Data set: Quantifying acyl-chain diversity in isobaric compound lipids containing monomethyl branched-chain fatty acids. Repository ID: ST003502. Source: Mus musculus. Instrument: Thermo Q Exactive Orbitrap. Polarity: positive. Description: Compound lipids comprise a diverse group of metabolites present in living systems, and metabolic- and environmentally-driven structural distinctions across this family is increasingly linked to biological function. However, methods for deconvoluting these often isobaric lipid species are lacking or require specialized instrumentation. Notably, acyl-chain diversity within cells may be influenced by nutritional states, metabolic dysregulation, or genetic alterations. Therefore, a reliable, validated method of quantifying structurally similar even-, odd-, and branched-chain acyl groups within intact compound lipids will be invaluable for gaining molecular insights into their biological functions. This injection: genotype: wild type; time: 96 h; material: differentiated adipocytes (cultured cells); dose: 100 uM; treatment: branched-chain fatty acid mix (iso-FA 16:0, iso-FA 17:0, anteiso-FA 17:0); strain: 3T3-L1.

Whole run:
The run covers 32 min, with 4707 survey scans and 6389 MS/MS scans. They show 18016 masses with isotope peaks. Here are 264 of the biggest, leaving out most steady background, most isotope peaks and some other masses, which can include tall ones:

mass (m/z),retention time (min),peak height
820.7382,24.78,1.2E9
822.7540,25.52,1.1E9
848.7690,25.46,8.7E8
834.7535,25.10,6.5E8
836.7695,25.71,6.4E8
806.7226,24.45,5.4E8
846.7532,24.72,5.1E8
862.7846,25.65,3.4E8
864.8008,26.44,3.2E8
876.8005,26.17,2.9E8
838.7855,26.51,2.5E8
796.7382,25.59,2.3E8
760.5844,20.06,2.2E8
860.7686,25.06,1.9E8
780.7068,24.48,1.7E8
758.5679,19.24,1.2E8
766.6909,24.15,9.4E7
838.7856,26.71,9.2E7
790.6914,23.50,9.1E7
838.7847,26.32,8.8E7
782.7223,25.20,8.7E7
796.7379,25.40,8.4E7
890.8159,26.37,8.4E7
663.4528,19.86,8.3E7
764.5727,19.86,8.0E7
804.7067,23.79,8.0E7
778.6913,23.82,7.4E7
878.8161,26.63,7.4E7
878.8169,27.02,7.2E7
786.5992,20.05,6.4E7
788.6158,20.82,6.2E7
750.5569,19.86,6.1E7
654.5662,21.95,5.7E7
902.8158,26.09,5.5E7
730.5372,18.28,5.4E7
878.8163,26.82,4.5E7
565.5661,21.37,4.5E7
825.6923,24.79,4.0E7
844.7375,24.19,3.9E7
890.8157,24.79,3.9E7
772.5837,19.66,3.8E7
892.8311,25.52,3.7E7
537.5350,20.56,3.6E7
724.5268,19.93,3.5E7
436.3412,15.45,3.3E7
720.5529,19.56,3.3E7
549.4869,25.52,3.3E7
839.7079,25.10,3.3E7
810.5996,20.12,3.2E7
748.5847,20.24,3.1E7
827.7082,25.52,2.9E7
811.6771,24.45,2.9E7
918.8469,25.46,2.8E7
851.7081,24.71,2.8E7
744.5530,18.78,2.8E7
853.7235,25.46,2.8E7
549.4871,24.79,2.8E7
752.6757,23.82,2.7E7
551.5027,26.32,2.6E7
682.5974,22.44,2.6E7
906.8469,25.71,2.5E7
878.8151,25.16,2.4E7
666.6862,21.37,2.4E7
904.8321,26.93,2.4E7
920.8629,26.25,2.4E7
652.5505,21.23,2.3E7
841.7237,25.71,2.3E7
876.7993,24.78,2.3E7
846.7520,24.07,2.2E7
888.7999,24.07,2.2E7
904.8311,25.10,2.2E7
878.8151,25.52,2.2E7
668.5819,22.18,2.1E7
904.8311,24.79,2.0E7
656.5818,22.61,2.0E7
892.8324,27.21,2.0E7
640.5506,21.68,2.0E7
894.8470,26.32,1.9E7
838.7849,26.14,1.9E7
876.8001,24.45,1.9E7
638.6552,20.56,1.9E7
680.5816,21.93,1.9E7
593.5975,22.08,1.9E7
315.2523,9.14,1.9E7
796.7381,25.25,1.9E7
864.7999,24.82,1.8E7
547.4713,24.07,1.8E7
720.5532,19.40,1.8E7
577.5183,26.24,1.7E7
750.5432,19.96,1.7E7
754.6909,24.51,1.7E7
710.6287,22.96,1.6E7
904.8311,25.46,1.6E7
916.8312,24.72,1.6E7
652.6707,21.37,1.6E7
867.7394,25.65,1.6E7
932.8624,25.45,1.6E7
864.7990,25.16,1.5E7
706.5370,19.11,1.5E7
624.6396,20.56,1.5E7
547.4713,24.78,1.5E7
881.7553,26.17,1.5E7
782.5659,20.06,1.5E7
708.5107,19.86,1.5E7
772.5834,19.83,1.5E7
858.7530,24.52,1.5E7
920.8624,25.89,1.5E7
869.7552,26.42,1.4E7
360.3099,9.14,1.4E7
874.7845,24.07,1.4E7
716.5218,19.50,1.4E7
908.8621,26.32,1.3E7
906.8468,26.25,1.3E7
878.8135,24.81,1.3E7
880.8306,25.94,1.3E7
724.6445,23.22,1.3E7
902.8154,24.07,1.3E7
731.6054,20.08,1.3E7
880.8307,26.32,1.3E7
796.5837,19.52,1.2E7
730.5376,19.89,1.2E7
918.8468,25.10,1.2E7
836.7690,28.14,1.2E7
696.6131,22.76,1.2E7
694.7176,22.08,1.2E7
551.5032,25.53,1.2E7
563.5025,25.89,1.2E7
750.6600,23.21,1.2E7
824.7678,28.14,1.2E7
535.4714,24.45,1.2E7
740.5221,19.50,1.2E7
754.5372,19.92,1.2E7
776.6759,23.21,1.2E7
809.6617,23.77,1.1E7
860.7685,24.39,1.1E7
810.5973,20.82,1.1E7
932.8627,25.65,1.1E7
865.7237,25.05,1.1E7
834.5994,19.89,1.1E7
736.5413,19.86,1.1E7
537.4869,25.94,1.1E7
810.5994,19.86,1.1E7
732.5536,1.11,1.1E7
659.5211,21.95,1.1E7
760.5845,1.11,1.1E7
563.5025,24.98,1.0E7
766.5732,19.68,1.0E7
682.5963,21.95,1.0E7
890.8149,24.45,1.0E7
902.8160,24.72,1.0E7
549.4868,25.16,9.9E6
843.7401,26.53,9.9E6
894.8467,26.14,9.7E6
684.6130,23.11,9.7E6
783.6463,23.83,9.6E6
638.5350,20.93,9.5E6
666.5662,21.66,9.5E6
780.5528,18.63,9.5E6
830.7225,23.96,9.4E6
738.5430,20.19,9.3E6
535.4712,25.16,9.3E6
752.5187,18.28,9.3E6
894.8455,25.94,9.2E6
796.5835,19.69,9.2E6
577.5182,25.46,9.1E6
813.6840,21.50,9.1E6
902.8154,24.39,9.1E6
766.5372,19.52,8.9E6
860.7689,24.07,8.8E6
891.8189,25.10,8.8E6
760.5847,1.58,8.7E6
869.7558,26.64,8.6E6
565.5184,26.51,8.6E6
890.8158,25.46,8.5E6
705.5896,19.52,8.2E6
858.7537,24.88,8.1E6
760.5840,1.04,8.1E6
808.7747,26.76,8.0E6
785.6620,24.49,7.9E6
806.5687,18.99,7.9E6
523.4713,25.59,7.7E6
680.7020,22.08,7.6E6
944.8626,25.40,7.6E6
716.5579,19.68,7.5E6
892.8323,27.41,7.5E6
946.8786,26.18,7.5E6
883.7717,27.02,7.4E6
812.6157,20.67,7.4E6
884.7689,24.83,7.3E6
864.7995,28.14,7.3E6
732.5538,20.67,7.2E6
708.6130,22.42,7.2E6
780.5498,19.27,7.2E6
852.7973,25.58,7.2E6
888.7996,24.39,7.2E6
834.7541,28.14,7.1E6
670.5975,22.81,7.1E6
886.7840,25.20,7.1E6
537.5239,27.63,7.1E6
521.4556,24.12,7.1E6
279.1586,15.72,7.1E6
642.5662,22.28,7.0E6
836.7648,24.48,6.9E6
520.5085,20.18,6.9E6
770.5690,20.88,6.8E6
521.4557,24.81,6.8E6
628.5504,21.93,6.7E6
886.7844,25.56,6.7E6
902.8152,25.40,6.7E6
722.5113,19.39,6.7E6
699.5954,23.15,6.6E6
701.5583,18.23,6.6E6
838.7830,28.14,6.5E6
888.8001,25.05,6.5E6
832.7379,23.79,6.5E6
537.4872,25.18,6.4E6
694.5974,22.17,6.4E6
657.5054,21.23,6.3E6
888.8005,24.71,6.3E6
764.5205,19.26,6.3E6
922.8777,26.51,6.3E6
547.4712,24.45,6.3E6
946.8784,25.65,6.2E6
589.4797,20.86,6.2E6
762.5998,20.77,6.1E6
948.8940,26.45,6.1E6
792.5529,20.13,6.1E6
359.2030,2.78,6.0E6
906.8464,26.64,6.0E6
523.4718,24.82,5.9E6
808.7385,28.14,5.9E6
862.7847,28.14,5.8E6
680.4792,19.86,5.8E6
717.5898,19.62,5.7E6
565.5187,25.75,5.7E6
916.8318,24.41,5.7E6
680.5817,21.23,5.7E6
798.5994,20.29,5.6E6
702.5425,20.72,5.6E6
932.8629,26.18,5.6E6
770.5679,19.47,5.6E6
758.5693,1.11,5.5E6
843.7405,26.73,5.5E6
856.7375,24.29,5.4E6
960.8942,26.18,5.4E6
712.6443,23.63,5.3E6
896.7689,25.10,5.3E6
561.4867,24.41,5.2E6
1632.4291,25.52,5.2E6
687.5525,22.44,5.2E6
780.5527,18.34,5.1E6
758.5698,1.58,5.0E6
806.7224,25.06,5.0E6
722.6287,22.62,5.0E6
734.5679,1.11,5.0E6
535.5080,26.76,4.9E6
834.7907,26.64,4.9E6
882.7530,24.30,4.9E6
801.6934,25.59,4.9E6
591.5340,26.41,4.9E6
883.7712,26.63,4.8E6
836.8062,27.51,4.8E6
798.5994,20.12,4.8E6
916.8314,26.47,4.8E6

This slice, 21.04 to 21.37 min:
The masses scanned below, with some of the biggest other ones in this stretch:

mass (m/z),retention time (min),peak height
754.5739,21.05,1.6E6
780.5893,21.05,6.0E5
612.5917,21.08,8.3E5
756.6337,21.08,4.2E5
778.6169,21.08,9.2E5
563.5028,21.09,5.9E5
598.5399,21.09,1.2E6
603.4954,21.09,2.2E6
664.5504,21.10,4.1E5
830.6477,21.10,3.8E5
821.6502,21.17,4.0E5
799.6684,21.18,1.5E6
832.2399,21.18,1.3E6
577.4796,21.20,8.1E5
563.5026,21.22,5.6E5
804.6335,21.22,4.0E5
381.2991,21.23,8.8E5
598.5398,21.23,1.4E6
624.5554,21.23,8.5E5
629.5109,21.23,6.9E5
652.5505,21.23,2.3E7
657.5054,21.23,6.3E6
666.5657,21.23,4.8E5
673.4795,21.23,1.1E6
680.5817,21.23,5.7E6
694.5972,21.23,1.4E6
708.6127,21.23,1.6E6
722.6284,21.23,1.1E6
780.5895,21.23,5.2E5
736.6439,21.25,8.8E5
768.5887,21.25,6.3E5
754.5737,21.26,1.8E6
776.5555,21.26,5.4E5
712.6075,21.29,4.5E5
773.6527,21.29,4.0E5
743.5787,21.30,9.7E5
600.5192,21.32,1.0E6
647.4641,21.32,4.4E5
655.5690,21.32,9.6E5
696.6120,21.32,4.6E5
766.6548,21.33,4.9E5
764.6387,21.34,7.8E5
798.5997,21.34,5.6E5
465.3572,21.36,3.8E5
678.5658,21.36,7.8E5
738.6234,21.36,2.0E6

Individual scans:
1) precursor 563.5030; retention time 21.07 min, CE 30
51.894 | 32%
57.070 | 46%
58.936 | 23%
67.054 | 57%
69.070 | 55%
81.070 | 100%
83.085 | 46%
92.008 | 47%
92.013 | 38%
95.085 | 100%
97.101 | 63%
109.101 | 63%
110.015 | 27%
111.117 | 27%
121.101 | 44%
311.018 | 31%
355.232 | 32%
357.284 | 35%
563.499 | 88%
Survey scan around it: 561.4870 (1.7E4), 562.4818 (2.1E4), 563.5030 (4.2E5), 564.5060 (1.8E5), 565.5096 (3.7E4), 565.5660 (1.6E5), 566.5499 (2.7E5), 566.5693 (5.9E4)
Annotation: Formula candidates: C36H67O4+ 0.81. If C36H67O4+: fragments: 121.101 C9H13+, 111.117 C8H15+, 109.101 C8H13+, 97.101 C7H13+, 95.085 C7H11+, 83.085 C6H11+, 81.070 C6H9+, 69.070 C5H9+, 67.054 C5H7+, 57.070 C4H9+.

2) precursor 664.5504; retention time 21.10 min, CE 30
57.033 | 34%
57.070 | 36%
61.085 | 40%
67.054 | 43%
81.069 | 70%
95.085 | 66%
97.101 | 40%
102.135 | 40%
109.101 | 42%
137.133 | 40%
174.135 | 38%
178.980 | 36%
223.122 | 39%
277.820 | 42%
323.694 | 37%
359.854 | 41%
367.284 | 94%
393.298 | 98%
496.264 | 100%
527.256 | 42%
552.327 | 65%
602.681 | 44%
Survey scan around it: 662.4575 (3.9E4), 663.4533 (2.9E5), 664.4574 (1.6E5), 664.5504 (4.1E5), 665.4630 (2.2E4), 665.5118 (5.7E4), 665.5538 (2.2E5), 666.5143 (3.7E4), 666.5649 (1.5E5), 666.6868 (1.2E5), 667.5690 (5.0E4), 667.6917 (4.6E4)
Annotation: Best ion formula, uncertain: C40H74NO6+.

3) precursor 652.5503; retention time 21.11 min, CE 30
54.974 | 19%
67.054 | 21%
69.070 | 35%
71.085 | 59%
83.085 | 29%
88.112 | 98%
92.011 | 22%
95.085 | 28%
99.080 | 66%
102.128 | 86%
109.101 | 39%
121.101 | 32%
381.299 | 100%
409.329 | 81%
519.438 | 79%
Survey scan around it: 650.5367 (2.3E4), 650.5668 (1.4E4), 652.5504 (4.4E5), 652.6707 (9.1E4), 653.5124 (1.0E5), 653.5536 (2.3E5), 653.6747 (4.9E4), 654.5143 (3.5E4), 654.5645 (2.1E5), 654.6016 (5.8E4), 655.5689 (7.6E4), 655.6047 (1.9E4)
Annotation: Composition C39H74NO6+; not identified further.
Peaks:
519.438 = C33H59O4+
409.329 = C25H45O4+
381.299 = C23H41O4+
121.101 = C9H13+
109.101 = C8H13+
99.080 = C6H11O+
95.085 = C7H11+
83.085 = C6H11+
71.085 = C5H11+
69.070 = C5H9+
67.054 = C5H7+

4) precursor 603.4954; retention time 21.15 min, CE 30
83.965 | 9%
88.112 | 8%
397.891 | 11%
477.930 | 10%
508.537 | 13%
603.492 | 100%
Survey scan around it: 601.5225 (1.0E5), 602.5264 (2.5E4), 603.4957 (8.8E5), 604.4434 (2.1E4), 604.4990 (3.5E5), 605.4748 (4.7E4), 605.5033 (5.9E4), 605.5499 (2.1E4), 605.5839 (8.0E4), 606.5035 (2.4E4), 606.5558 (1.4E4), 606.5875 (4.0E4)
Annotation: Composition C36H68NaO5+; not identified further. Another ion of the same compound would help confirm this.

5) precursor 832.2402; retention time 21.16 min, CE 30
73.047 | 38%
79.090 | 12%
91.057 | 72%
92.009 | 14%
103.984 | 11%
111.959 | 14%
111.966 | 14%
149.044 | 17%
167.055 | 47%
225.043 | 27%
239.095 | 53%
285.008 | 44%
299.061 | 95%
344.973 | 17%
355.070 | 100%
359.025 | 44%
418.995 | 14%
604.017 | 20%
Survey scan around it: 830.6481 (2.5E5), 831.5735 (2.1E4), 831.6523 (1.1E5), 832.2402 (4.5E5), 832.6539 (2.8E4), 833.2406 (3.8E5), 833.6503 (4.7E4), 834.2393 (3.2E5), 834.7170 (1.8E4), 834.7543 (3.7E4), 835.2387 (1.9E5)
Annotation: Likely siloxane background ion.

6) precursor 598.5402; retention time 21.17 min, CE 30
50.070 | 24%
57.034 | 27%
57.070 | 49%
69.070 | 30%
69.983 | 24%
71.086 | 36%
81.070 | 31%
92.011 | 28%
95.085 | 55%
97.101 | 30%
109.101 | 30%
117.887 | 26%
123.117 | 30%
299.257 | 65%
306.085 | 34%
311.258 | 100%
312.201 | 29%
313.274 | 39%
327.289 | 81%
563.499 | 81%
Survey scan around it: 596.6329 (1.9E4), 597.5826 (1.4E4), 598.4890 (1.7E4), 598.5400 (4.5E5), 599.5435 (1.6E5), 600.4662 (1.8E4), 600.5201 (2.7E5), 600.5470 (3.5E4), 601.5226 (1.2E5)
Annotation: DG 33:1, C36H68O5, [M+NH4]+; diacylglycerol by its class-specific fragments.
Peaks:
327.289 = C20H39O3+
313.274 = C19H37O3+
299.257 = C18H35O3+
123.117 = C9H15+
109.101 = C8H13+
97.101 = C7H13+
95.085 = C7H11+
81.070 = C6H9+
71.086 = C5H11+
69.070 = C5H9+
57.070 = C4H9+
57.034 = C3H5O+

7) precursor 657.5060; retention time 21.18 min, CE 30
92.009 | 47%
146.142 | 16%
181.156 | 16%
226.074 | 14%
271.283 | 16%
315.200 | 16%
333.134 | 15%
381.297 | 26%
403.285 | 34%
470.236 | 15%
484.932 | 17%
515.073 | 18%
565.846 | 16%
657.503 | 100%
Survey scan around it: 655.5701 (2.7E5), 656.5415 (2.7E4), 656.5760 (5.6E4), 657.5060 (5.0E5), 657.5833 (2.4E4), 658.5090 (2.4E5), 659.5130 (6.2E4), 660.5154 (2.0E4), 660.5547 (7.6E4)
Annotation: Comes out with scan 3, and together they fit one molecule, C39H70O6, as [M+NH4]+ there and [M+Na]+ here. That would make the ion C39H70NaO6+.

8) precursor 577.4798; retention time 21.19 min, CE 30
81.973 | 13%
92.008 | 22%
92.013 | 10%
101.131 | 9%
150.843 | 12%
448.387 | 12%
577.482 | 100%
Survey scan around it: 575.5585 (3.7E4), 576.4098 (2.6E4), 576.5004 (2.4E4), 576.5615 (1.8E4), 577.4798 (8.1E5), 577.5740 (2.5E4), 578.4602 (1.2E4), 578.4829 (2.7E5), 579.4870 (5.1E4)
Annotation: Composition C34H66NaO5+; not identified further. Another ion of the same compound would help confirm this.

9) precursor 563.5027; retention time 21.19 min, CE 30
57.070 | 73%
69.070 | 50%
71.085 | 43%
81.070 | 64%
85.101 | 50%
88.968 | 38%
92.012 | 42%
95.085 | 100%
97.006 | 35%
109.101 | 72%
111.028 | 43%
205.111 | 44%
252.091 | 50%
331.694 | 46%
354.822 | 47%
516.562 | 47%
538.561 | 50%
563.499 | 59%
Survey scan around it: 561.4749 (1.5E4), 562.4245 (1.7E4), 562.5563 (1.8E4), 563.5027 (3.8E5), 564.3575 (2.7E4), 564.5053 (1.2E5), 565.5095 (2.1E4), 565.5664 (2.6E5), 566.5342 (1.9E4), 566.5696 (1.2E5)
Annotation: Best ion formula, uncertain: C36H67O4+.
Peaks:
563.499 = C36H67O4+ precursor
109.101 = C8H13+
95.085 = C7H11+
85.101 = C6H13+
81.070 = C6H9+
71.085 = C5H11+
69.070 = C5H9+
57.070 = C4H9+

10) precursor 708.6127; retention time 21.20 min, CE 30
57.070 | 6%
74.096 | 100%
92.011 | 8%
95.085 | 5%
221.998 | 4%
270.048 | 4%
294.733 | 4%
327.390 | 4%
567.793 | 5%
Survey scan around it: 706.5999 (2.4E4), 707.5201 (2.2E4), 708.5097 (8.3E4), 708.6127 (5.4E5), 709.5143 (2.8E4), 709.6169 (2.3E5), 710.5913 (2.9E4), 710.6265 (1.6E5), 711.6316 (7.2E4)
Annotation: Fragments with one fitting formula: 74.096 C4H12N+, 57.070 C4H9+.

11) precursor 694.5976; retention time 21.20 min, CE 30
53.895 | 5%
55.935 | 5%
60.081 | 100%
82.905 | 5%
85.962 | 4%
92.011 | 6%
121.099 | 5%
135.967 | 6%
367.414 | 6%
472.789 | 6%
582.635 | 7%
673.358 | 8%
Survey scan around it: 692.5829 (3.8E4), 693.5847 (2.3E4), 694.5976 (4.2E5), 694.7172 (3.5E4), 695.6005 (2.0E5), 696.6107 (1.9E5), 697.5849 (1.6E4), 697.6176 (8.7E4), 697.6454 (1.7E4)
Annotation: Best ion formula, uncertain: C42H80NO6+.

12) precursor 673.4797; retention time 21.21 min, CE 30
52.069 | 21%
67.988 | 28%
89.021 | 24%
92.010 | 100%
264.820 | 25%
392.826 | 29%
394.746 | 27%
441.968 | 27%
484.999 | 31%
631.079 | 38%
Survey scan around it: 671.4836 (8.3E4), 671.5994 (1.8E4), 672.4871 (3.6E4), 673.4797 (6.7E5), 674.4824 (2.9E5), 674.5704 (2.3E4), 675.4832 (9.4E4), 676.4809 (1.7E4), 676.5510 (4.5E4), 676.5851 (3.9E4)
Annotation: Appears at about the same time as scan 3, and together they fit one molecule, C39H70O6, as [M+NH4]+ there and [M+K]+ here. The ion is then C39H70KO6+.

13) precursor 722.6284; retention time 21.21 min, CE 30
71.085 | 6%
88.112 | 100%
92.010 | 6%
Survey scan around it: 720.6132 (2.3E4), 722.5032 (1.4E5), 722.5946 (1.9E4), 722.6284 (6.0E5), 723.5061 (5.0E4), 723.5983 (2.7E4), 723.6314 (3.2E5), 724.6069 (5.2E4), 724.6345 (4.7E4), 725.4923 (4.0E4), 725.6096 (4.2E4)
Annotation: Fragments with one fitting formula: 88.112 C5H14N+, 71.085 C5H11+. Formula candidates: C44H84NO6+ 0.89.

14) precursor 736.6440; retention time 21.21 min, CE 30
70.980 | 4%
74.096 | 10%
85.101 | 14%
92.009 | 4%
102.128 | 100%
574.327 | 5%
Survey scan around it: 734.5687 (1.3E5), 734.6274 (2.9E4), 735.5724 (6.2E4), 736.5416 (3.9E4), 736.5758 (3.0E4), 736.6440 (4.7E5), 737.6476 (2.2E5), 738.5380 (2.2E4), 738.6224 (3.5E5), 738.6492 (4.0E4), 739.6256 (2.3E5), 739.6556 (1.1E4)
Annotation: Best ion formula, uncertain: C45H86NO6+.
Peaks:
85.101 = C6H13+

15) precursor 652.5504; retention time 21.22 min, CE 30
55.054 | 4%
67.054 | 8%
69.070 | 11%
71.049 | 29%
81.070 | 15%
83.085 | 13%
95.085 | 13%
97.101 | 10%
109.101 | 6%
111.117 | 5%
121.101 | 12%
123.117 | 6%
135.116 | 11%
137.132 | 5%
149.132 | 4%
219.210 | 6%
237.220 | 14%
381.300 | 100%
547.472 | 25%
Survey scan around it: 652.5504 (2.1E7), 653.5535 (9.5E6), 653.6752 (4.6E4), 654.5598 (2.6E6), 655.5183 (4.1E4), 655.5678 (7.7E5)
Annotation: Best ion formula, uncertain: C39H74NO6+.
Peaks:
547.472 = C35H63O4+
381.300 = C23H41O4+
237.220 = C16H29O+
219.210 = C16H27+
149.132 = C11H17+
137.132 = C10H17+
135.116 = C10H15+
123.117 = C9H15+
121.101 = C9H13+
111.117 = C8H15+
109.101 = C8H13+
97.101 = C7H13+
95.085 = C7H11+
83.085 = C6H11+
81.070 = C6H9+
71.049 = C4H7O+
69.070 = C5H9+
67.054 = C5H7+
55.054 = C4H7+

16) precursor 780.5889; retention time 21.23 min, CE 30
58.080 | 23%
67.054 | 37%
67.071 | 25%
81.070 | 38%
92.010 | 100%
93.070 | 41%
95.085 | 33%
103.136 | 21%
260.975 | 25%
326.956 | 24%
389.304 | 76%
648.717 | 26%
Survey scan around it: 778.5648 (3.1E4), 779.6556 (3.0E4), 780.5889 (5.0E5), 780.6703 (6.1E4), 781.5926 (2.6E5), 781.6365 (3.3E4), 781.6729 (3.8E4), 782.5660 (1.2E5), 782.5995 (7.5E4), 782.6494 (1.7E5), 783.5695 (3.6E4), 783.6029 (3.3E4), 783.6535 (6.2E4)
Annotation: Best ion formula, uncertain: C45H83NO7P+. Likely class: Glycerophospholipids.
Peaks:
389.304 = C25H41O3+
95.085 = C7H11+
93.070 = C7H9+
81.070 = C6H9+
67.054 = C5H7+

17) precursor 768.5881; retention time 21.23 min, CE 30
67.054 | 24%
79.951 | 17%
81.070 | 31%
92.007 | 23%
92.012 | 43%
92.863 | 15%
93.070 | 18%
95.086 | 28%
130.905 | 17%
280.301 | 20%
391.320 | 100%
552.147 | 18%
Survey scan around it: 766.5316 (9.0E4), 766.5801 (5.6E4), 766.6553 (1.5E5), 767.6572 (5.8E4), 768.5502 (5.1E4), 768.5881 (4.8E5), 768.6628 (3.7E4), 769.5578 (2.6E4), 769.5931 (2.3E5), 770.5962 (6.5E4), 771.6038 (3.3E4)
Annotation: Best ion formula, uncertain: C44H83NO7P+.
Peaks:
391.320 = C25H43O3+
95.086 = C7H11+
93.070 = C7H9+
81.070 = C6H9+
67.054 = C5H7+

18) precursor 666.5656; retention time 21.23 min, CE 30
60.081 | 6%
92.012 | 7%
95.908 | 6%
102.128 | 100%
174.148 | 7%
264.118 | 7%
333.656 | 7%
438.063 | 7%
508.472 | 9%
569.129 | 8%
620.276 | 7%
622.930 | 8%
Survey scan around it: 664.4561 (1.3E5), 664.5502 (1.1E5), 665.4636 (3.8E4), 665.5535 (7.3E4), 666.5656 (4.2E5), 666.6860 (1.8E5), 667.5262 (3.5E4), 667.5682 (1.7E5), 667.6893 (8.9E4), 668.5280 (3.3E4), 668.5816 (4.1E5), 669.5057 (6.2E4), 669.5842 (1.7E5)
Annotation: Formula candidates: C40H76NO6+ 0.76. If C40H76NO6+: assigned product ions: 508.472 C32H62NO3+, 174.148 C9H20NO2+.

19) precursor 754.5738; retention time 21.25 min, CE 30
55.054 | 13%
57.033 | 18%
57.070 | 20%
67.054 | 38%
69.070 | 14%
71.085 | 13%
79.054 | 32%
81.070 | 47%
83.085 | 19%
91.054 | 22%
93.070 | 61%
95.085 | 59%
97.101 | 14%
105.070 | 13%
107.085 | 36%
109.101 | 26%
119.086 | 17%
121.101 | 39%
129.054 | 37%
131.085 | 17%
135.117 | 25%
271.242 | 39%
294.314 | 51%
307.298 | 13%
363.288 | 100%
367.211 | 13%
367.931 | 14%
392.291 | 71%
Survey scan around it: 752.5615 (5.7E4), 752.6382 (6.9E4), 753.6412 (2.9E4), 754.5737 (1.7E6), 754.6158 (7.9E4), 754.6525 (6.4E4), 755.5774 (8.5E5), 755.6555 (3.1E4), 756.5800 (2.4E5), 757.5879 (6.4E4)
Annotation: Composition C43H81NO7P+; not identified further.
Peaks:
392.291 = C20H43NO4P+
363.288 = C23H39O3+
307.298 = C21H39O+
294.314 = C20H40N+
271.242 = C20H31+
135.117 = C10H15+
131.085 = C10H11+
129.054 = C6H9O3+
121.101 = C9H13+
119.086 = C9H11+
109.101 = C8H13+
107.085 = C8H11+
105.070 = C8H9+
97.101 = C7H13+
95.085 = C7H11+
93.070 = C7H9+
91.054 = C7H7+
83.085 = C6H11+
81.070 = C6H9+
79.054 = C6H7+
71.085 = C5H11+
69.070 = C5H9+
67.054 = C5H7+
57.070 = C4H9+
57.033 = C3H5O+
55.054 = C4H7+

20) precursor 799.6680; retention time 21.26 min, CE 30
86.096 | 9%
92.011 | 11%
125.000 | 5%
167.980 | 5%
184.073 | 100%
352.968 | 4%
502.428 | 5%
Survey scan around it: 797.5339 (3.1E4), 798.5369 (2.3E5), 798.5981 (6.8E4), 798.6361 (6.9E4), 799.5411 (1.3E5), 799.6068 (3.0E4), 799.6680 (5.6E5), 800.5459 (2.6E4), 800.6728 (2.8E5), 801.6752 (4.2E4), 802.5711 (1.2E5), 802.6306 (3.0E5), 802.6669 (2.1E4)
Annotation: SM 41:2;O2, C46H91N2O6P, [M+H]+; sphingomyelin by its class-specific fragments.
Peaks:
184.073 = C5H15NO4P+
125.000 = C2H6O4P+
86.096 = C5H12N+

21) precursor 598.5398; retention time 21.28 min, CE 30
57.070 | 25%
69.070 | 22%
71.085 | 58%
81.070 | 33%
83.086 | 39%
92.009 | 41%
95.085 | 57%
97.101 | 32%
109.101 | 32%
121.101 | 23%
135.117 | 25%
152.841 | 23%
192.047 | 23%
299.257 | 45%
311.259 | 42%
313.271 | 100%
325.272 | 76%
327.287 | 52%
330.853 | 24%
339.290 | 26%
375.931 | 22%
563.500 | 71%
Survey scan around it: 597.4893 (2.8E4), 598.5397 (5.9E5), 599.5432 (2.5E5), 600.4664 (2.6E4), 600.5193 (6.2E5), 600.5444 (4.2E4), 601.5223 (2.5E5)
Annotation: Lipid: DG 33:1 (C36H68O5, [M+NH4]+).
Peaks:
339.290 = C21H39O3+
299.257 = C18H35O3+
135.117 = C10H15+
121.101 = C9H13+
109.101 = C8H13+
97.101 = C7H13+
95.085 = C7H11+
83.086 = C6H11+
81.070 = C6H9+
71.085 = C5H11+
69.070 = C5H9+
57.070 = C4H9+

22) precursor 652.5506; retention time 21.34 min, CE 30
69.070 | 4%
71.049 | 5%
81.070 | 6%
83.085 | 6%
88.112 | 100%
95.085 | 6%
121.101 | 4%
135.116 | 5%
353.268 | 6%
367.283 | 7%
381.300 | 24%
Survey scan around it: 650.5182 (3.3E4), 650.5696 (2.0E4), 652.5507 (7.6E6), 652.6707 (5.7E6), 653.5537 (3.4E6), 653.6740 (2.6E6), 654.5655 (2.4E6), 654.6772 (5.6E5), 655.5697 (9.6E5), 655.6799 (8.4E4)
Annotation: Composition C39H74NO6+; not identified further.
Peaks:
381.300 = C23H41O4+
367.283 = C22H39O4+
353.268 = C21H37O4+
135.116 = C10H15+
121.101 = C9H13+
95.085 = C7H11+
83.085 = C6H11+
81.070 = C6H9+
71.049 = C4H7O+
69.070 = C5H9+

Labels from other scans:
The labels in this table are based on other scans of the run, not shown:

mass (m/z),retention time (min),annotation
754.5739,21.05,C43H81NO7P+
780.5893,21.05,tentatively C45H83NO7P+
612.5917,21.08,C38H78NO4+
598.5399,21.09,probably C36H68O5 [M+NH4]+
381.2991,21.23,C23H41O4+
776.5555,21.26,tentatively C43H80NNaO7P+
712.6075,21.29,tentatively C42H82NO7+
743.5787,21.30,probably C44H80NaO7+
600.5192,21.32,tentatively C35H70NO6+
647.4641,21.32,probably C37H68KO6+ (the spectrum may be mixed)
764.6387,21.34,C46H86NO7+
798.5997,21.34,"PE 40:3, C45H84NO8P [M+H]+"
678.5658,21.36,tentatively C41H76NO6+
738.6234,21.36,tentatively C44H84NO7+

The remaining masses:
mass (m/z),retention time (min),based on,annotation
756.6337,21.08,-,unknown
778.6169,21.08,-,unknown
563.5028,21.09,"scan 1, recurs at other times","unknown (perhaps background, or a peak's tail)"
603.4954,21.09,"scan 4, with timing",probably [M+Na]+ of the molecule that gives 598.5399 (C36H68O5)
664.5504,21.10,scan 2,tentatively C40H74NO6+
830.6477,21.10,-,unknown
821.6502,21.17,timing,probably [M+Na]+ of the molecule that gives 799.6684 (SM 41:2;O2)
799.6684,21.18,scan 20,"SM 41:2;O2, C46H91N2O6P [M+H]+"
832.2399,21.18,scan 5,probably a siloxane background ion
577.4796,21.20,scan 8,probably C34H66NaO5+
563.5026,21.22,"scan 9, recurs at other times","tentatively C36H67O4+ (perhaps background, or a peak's tail)"
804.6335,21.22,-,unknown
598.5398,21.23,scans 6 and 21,"DG 33:1, C36H68O5 [M+NH4]+"
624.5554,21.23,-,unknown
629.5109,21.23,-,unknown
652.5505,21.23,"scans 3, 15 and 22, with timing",probably [M+NH4]+ of the molecule that gives 657.5054 (C39H70O6)
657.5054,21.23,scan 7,"probably C39H70NaO6+, which with 652.5505 and 673.4795 fits [M+Na]+ of C39H70O6"
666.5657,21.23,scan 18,unknown
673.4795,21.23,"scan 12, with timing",probably [M+K]+ of the molecule that gives 657.5054 (C39H70O6)
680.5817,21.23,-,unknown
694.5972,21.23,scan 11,tentatively C42H80NO6+
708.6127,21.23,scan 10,unknown
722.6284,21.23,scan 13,unknown
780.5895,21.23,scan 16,tentatively C45H83NO7P+
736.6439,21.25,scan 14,tentatively C45H86NO6+
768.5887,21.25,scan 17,tentatively C44H83NO7P+
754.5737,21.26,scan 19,C43H81NO7P+
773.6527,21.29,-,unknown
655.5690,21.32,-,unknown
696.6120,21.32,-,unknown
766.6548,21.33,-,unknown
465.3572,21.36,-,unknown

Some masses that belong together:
- At 21.09 min, 2 masses probably come from one molecule, C36H68O5: 598.5399 [M+NH4]+ and 603.4954 [M+Na]+.
- At 21.18 min, 2 masses probably come from one molecule, SM 41:2;O2 (C46H91N2O6P): 799.6684 [M+H]+ and 821.6502 [M+Na]+.
- At 21.23 min, 3 masses probably come from one molecule, C39H70O6: 657.5054 [M+Na]+, 652.5505 [M+NH4]+ and 673.4795 [M+K]+.